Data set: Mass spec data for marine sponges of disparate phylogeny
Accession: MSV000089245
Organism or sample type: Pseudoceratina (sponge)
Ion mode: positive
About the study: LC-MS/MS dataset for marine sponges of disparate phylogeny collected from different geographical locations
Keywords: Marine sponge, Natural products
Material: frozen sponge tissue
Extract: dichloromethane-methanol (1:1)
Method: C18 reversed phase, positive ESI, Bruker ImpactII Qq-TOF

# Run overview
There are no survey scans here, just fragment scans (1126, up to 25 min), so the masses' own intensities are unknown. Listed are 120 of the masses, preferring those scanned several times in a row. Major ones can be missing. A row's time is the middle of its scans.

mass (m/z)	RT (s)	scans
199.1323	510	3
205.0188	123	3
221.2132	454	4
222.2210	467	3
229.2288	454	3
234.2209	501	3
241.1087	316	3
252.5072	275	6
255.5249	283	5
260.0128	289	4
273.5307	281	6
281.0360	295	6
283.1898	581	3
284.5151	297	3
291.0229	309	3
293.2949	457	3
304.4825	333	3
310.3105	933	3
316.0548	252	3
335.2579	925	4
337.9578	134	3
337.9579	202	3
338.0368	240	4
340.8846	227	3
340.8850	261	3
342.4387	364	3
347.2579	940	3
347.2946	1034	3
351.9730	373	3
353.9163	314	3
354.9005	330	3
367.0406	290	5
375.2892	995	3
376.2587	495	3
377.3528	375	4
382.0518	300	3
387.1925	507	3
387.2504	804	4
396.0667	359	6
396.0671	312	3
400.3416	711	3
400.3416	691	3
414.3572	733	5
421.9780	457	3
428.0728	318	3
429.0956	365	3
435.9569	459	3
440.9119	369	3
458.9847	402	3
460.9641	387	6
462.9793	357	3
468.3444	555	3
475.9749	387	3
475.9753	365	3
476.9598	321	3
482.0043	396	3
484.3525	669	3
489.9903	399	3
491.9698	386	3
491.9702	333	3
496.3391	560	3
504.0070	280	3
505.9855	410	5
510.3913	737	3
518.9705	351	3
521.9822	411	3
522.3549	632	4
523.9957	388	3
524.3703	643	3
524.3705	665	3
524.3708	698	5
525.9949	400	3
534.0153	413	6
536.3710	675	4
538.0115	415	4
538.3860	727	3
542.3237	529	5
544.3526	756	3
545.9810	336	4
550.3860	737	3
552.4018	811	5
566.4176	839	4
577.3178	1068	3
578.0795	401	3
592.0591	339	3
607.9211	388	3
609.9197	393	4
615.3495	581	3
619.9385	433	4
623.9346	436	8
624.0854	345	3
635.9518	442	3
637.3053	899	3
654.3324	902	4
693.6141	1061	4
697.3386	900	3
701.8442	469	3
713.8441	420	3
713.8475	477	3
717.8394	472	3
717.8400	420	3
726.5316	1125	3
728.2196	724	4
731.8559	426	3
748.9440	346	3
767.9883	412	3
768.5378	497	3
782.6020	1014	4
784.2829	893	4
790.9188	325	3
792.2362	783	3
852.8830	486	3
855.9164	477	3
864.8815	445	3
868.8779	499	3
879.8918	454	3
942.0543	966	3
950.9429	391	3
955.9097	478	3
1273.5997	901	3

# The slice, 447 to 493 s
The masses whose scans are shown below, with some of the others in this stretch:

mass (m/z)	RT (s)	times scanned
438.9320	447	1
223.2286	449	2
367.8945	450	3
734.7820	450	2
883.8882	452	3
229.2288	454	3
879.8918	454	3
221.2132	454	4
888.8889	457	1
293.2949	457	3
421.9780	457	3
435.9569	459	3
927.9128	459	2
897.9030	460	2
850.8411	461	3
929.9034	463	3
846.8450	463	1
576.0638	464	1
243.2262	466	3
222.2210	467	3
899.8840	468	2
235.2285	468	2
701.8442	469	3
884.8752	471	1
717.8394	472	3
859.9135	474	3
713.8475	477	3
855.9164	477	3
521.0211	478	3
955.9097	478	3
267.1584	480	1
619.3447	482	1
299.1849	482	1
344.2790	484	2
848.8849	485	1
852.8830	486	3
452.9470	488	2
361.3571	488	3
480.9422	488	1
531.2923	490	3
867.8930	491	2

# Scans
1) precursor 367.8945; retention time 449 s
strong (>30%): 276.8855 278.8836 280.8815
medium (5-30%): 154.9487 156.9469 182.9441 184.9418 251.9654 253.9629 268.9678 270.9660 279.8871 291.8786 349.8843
Reads as inorganic or metal-containing ion.

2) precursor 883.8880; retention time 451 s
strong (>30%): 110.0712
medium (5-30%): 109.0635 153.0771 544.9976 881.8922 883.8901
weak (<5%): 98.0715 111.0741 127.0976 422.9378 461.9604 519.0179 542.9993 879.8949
Low-mass fragments fit 153.0771 C6H9N4O+, 110.0712 C5H8N3+. Possible markers: 110.0712 (histidine immonium). No formula scored well. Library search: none.

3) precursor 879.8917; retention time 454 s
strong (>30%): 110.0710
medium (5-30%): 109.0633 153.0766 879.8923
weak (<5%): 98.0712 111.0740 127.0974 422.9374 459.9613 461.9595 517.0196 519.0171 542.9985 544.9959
Low-mass fragments fit 153.0766 C6H9N4O+, 110.0710 C5H8N3+. Possible markers: 110.0710 (histidine immonium). No formula scored well. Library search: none.

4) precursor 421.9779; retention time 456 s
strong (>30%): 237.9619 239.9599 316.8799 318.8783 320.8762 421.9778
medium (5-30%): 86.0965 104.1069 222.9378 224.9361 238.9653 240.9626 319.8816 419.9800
Reads as inorganic or metal-containing ion.

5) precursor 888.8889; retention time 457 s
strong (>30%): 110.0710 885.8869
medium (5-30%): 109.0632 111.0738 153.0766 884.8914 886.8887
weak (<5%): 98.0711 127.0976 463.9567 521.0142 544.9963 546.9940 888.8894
Low-mass fragments fit 153.0766 C6H9N4O+, 110.0710 C5H8N3+. Possible markers: 110.0710 (histidine immonium). No formula scored well. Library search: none.

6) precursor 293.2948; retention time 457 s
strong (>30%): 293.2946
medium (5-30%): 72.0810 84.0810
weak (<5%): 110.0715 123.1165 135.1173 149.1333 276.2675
Neutral losses: NH3 to 276.2675. [M+H]+ of C19H36N2; best candidate, uncertain: CC(C)=CCCC(C)=CCCC(C)=CCNCCCCN.
Chance of each structure for C19H36N2 [M+H]+: 63% CC(C)=CCCC(C)=CCCC(C)=CCNCCCCN | 37% not listed

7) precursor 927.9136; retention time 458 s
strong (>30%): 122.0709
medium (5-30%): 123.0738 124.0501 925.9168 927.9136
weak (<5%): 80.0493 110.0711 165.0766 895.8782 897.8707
Low-mass fragments fit 124.0501 C5H6N3O+, 122.0709 C6H8N3+. No formula scored well. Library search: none.

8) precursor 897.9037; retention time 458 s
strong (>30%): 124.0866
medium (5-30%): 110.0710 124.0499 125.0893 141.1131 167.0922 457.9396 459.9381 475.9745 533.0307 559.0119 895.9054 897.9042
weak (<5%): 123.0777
Low-mass fragments fit 167.0922 C7H11N4O+, 141.1131 C6H13N4+, 124.0866 C6H10N3+, 124.0499 C5H6N3O+, 110.0710 C5H8N3+. No formula scored well. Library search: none.

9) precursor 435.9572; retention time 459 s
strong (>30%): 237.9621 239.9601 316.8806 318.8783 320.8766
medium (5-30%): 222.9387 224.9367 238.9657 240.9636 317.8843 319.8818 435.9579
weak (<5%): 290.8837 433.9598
Reads as inorganic or metal-containing ion.

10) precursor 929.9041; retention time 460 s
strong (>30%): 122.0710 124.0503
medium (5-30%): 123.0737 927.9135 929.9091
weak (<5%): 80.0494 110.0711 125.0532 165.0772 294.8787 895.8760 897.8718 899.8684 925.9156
Low-mass fragments fit 124.0503 C5H6N3O+, 122.0710 C6H8N3+. No formula scored well. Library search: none.

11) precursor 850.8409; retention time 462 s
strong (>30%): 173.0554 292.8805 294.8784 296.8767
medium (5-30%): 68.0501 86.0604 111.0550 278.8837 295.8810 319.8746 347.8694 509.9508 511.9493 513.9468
Low-mass fragments fit 173.0554 C6H9N2O4+, 111.0550 C5H7N2O+, 86.0604 C4H8NO+. No formula scored well. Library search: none.

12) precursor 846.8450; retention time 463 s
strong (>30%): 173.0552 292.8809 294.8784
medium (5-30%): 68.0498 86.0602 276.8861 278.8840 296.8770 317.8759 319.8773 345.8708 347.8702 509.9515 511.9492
Low-mass fragments fit 173.0552 C6H9N2O4+, 86.0602 C4H8NO+, 68.0498 C4H6N+. No formula scored well. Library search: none.

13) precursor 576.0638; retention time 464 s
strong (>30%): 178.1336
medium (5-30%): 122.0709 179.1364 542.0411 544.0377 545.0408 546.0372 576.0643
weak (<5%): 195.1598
Neutral losses: CH4O to 544.0377. Low-mass fragments fit 122.0709 C6H8N3+. No formula scored well. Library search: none.

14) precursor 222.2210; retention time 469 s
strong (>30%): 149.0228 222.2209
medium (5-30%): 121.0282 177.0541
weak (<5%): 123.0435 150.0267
Best ion formula, uncertain: C15H28N+. This scan alone may not settle the call.

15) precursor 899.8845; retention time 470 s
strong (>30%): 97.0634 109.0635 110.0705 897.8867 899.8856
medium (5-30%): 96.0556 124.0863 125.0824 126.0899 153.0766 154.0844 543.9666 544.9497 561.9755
Low-mass fragments fit 153.0766 C6H9N4O+, 125.0824 C5H9N4+, 96.0556 C4H6N3+. No formula scored well. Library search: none.

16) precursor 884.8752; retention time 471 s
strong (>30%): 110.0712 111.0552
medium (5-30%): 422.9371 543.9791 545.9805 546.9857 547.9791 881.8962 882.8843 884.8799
Low-mass fragments fit 111.0552 C5H7N2O+, 110.0712 C5H8N3+. Possible markers: 110.0712 (histidine immonium). No formula scored well. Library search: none.

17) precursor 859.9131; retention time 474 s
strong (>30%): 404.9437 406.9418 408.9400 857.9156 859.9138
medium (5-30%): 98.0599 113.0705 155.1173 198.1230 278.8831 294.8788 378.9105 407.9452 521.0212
Low-mass fragments fit 155.1173 C8H15N2O+, 113.0705 C5H9N2O+, 98.0599 C5H8NO+. No formula scored well. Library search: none.

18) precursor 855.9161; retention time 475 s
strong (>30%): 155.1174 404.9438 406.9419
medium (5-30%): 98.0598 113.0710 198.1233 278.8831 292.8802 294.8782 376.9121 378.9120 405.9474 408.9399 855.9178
Low-mass fragments fit 155.1174 C8H15N2O+, 113.0710 C5H9N2O+, 98.0598 C5H8NO+. No formula scored well. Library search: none.

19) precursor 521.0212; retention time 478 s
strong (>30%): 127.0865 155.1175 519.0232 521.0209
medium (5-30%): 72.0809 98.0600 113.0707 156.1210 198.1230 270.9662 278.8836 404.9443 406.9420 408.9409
Low-mass fragments fit 155.1175 C8H15N2O+, 127.0865 C6H11N2O+, 113.0707 C5H9N2O+, 98.0600 C5H8NO+, 72.0809 C4H10N+. No formula scored well. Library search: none.

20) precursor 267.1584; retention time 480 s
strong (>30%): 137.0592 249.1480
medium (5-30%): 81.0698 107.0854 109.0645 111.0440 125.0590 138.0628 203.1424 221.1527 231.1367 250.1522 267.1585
Ion formula C15H23O4+; adduct and structure open.

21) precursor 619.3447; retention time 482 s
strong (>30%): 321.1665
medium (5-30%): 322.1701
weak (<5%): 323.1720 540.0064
Best ion formula, uncertain: C32H52NaO10+.

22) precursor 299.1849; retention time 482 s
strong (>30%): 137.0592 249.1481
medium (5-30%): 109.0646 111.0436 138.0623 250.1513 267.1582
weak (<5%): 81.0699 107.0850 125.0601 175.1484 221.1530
Ion C16H27O5+, likely [M+H]+ of C16H26O5; structure open.
Chance of each structure for C16H26O5 [M+H]+: 13% 9-(2-methoxy-3,4-dimethyl-5-oxofuran-2-yl)nonanoic acid, COC1(CCCCCCCCC(=O)O)OC(=O)C(C)=C1C (in silico) | 87% not listed

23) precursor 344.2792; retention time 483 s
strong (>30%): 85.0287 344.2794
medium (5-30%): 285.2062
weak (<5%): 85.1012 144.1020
Peaks explained: 285.2062 C16H29O4+, 85.0287 C4H5O2+. Ion formula C19H38NO4+; adduct and structure open. Class: Fatty Acyls.

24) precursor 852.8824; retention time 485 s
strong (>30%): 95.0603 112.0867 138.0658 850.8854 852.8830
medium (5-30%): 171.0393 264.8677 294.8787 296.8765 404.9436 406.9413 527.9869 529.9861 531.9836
Low-mass fragments fit 138.0658 C6H8N3O+, 112.0867 C5H10N3+, 95.0603 C5H7N2+. No formula scored well. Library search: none.

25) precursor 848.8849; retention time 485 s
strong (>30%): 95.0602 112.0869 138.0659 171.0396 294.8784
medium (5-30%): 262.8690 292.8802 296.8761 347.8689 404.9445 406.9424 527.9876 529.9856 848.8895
Low-mass fragments fit 171.0396 C6H7N2O4+, 138.0659 C6H8N3O+, 112.0869 C5H10N3+, 95.0602 C5H7N2+. No formula scored well. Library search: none.

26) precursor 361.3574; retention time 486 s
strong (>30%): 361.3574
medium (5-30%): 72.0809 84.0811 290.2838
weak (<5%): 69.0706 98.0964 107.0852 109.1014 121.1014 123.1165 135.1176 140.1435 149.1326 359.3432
Assigned ions: 84.0811 C5H10N+, 72.0809 C4H10N+. Ion C24H45N2+, likely [M+H]+ of C24H44N2; structure open.

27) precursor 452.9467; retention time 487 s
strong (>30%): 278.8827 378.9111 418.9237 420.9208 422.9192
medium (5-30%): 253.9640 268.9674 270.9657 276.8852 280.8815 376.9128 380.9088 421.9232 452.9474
Reads as inorganic or metal-containing ion.

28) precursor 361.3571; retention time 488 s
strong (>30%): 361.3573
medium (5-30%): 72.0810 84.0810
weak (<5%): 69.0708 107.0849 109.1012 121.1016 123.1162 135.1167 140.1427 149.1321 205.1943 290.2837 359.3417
Ion formula C24H45N2+; adduct and structure open.

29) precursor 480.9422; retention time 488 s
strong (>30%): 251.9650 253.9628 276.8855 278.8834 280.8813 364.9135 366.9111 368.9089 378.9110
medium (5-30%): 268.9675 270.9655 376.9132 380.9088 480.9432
Reads as inorganic or metal-containing ion.

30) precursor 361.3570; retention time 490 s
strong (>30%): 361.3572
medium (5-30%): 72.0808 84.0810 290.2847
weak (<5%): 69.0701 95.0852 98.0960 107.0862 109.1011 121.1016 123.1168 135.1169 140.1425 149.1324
Ion C24H45N2+, likely [M+H]+ of C24H44N2; structure open.

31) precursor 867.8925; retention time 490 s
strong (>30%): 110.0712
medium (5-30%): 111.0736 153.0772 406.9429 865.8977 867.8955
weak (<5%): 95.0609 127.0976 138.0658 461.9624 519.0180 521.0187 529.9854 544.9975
Low-mass fragments fit 153.0772 C6H9N4O+, 110.0712 C5H8N3+. Possible markers: 110.0712 (histidine immonium). No formula scored well. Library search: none.

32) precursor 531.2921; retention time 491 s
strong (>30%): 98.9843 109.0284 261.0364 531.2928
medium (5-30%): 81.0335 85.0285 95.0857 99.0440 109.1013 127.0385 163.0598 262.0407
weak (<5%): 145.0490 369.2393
Tentative formulas, best first: C23H48O11P+, score 0.64; C28H44NaO8+, score 0.35. The first would be C23H47O11P as [M+H]+. Assuming C23H48O11P+: peaks explained: 261.0364 C6H14O9P+, 98.9843 H4O4P+. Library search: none.

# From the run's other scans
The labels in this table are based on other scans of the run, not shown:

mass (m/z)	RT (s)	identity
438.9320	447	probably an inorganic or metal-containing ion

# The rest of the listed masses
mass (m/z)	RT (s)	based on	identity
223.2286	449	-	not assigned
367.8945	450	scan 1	probably an inorganic or metal-containing ion
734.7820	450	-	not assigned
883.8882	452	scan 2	not assigned
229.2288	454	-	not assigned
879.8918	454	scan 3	not assigned
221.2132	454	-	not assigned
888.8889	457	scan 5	not assigned
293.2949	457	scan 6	tentatively CC(C)=CCCC(C)=CCCC(C)=CCNCCCCN, C19H36N2 [M+H]+
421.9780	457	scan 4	probably an inorganic or metal-containing ion
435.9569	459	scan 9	probably an inorganic or metal-containing ion
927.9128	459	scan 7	not assigned
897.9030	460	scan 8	not assigned
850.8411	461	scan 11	not assigned
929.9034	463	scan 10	not assigned
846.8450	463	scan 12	not assigned
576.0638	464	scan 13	not assigned
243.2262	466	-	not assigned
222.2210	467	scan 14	tentatively C15H28N+
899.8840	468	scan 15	not assigned
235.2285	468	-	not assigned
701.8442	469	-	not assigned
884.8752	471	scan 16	not assigned
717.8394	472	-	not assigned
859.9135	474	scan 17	not assigned
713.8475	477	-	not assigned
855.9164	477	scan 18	not assigned
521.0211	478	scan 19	not assigned
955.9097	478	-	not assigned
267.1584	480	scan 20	C15H23O4+
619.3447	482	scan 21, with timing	probably [2M+Na]+ of the molecule that gives 299.1849 (C16H26O5)
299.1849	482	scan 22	probably C16H26O5 [M+H]+
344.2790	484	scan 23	C19H38NO4+
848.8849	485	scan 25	not assigned
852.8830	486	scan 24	not assigned
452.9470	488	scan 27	probably an inorganic or metal-containing ion
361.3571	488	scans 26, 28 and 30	probably C24H44N2 [M+H]+
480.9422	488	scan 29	probably an inorganic or metal-containing ion
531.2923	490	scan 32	not assigned
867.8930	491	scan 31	not assigned

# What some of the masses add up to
- At 482 s, 2 masses probably come from one molecule, C16H26O5: 299.1849 [M+H]+ and 619.3447 [2M+Na]+.